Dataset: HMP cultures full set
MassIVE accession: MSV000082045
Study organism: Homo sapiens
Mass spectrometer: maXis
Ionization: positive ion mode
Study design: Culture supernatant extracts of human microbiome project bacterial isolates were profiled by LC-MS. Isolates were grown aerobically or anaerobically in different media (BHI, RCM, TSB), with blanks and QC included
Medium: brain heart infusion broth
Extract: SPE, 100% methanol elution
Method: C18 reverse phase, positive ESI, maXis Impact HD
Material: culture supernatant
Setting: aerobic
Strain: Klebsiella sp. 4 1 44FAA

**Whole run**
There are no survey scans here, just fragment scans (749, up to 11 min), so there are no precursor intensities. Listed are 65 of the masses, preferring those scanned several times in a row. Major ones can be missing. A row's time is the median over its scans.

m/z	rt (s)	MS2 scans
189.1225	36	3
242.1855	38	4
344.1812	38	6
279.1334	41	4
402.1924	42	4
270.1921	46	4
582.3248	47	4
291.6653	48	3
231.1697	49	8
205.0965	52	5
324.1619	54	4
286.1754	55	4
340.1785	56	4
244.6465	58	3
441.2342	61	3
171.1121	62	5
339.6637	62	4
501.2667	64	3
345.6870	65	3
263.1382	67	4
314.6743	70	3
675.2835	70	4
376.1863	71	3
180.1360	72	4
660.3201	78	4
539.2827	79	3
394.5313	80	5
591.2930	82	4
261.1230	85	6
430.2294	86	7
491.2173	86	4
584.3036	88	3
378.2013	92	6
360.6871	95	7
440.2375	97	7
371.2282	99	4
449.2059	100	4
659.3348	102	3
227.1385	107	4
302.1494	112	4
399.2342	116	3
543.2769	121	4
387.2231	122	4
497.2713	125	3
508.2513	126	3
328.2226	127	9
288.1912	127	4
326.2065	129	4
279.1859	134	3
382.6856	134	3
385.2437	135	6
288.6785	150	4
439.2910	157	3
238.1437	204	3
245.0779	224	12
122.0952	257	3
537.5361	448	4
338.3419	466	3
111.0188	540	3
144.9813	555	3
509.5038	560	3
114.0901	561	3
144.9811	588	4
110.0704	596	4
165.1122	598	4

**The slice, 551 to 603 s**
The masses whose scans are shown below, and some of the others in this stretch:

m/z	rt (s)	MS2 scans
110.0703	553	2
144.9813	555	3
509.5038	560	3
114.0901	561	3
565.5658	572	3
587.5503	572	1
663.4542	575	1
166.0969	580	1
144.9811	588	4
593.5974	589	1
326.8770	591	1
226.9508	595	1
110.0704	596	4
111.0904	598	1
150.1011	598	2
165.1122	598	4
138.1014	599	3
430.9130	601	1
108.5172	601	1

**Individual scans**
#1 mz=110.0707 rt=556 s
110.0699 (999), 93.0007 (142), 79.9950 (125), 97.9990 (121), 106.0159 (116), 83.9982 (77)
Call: Best ion formula, uncertain: C5H8N3+.

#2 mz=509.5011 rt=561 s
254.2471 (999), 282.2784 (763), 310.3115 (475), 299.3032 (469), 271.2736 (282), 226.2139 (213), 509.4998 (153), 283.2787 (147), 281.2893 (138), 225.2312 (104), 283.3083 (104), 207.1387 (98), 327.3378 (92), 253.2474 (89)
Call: Ion C32H65N2O2+, likely [M+H]+ of C32H64N2O2; structure open.
Candidates for C32H64N2O2 [M+H]+, with the chance of each: N-[2-(tetradecanoylamino)ethyl]hexadecanamide, CCCCCCCCCCCCCCCC(=O)NCCNC(=O)CCCCCCCCCCCCC (0.50); none of these (0.50)
Assigned peaks: 509.4998: C32H65N2O2+ (precursor); 299.3032: C18H39N2O+; 283.3083: C18H39N2+; 282.2784: C18H36NO+; 271.2736: C16H35N2O+; 254.2471: C16H32NO+; 226.2139: C14H28NO+; 225.2312: C14H29N2+

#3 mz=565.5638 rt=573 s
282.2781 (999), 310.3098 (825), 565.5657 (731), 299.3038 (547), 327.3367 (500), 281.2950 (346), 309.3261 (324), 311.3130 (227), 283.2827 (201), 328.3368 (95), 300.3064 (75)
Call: [M+H]+ of C36H72N2O2; probably N-[2-(hexadecanoylamino)ethyl]octadecanamide, CCCCCCCCCCCCCCCCCC(=O)NCCNC(=O)CCCCCCCCCCCCCCC or a near isomer.
Assigned peaks: 565.5657: C36H73N2O2+ (precursor); 327.3367: C20H43N2O+; 310.3098: C20H40NO+; 309.3261: C20H41N2+; 299.3038: C18H39N2O+; 282.2781: C18H36NO+; 281.2950: C18H37N2+

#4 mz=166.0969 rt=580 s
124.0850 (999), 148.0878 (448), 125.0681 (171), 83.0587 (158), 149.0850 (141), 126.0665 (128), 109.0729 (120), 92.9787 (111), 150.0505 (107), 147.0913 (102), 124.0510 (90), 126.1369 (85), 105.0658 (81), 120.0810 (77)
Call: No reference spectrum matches. No confident formula. Precursor loses C2H2O to 124.0850. Low-mass fragments fit 120.0810 C8H10N+.

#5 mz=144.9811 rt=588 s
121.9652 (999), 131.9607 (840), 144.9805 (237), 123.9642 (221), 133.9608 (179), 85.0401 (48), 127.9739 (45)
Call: Reads as inorganic or metal-containing ion.

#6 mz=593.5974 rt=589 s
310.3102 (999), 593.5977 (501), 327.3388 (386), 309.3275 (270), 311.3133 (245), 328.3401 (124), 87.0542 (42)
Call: The ion is C38H77N2O2+. This scan alone may not settle the call.

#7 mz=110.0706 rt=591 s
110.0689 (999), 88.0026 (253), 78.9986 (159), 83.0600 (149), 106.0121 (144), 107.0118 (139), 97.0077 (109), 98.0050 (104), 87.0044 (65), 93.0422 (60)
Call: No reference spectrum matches. No confident formula. Precursor loses HCN to 83.0600. Low-mass fragments fit 83.0600 C4H7N2+.

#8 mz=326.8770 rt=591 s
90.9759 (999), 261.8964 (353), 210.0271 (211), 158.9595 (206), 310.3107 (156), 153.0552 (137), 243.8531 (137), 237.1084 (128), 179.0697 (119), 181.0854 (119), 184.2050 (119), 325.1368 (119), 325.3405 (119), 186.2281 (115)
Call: Likely salt cluster ion: C2H4O4Cl2F3Na3K+. This scan alone may not settle the call.

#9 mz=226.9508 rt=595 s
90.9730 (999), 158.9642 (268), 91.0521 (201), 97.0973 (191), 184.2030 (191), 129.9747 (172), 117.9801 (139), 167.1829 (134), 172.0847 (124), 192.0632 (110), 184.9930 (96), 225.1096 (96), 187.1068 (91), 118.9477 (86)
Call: Best ion formula, uncertain: C5H7O4S3+. This scan alone may not settle the call. Some main peaks are unassigned, so the spectrum may be mixed.

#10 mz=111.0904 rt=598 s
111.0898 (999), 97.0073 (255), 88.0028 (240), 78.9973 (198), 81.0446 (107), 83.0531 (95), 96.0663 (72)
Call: Best ion formula, uncertain: C6H11N2+.

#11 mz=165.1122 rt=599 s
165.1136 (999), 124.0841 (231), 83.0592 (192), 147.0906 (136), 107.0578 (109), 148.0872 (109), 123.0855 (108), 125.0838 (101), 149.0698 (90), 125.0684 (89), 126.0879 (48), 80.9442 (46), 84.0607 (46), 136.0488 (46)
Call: Best ion formula, uncertain: C8H13N4+. This scan alone may not settle the call.

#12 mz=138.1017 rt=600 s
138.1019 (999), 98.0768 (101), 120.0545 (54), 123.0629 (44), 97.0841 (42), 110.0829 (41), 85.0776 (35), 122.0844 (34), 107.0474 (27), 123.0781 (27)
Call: Best ion formula, uncertain: C7H12N3+. This scan alone may not settle the call.

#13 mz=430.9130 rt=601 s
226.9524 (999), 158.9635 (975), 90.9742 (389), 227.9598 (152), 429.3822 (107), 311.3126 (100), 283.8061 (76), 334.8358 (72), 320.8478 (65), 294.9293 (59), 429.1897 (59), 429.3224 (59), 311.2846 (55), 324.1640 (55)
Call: Reads as salt cluster ion.

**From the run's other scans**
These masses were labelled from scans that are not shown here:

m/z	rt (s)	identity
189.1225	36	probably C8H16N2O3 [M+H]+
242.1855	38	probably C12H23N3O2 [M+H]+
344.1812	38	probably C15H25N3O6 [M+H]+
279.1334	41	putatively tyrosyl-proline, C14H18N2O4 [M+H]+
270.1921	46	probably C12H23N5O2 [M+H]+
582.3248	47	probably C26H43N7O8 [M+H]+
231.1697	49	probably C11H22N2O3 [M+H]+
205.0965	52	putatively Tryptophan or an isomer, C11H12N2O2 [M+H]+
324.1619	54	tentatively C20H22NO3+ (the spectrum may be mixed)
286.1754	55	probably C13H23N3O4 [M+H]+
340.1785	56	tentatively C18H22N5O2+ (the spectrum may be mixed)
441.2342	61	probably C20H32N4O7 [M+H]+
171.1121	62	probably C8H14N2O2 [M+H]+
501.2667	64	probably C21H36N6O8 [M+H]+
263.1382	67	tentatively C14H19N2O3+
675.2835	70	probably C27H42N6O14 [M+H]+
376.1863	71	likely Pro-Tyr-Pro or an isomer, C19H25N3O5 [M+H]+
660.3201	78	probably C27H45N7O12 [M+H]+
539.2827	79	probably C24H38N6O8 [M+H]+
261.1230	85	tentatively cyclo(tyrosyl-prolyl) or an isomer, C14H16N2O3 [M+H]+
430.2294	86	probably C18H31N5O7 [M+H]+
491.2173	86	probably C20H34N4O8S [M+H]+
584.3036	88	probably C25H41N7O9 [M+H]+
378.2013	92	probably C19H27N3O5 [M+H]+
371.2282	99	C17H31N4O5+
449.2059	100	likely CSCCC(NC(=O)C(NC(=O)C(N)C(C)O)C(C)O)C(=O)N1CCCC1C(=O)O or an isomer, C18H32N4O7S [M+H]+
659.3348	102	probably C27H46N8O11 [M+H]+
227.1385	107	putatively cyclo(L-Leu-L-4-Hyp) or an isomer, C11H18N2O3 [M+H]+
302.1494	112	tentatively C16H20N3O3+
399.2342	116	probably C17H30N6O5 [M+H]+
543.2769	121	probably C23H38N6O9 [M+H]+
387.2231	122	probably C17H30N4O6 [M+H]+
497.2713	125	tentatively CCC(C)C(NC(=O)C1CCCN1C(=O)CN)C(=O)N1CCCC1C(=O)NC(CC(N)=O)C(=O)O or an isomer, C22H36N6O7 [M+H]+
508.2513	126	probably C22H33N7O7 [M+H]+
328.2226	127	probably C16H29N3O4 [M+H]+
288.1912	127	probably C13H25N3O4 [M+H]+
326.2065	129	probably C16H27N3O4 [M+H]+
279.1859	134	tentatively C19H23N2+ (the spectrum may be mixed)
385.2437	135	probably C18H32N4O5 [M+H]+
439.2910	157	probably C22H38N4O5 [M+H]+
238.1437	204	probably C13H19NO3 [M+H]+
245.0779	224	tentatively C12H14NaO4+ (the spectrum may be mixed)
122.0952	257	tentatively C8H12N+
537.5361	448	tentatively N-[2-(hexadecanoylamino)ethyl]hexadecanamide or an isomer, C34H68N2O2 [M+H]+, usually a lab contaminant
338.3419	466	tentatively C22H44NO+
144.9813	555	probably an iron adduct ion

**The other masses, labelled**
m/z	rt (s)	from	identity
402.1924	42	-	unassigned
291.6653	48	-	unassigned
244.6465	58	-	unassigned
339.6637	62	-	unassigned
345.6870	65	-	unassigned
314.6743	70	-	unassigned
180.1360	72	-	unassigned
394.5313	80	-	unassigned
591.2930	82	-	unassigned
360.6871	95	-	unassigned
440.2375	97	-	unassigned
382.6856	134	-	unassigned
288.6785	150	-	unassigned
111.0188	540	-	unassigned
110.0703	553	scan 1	tentatively C5H8N3+
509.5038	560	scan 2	probably C32H64N2O2 [M+H]+
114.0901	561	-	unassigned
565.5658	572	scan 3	likely N-[2-(hexadecanoylamino)ethyl]octadecanamide or an isomer, C36H72N2O2 [M+H]+, usually a lab contaminant
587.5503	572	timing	probably [M+Na]+ of the molecule that gives 565.5658 (likely N-[2-(hexadecanoylamino)ethyl]octadecanamide or an isomer), usually a lab contaminant
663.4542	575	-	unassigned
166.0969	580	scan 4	unassigned
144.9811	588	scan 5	probably an inorganic or metal-containing ion
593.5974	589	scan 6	probably C38H77N2O2+
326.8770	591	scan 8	probably a salt cluster ion
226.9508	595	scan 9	tentatively C5H7O4S3+ (the spectrum may be mixed)
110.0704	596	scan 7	unassigned
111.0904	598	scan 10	tentatively C6H11N2+
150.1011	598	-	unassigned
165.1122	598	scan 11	tentatively C8H13N4+
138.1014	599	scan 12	tentatively C7H12N3+
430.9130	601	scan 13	probably a salt cluster ion
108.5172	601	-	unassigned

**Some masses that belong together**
- At 572 s, 2 masses probably come from one molecule, likely N-[2-(hexadecanoylamino)ethyl]octadecanamide or an isomer (C36H72N2O2), usually a lab contaminant: 565.5658 [M+H]+ and 587.5503 [M+Na]+.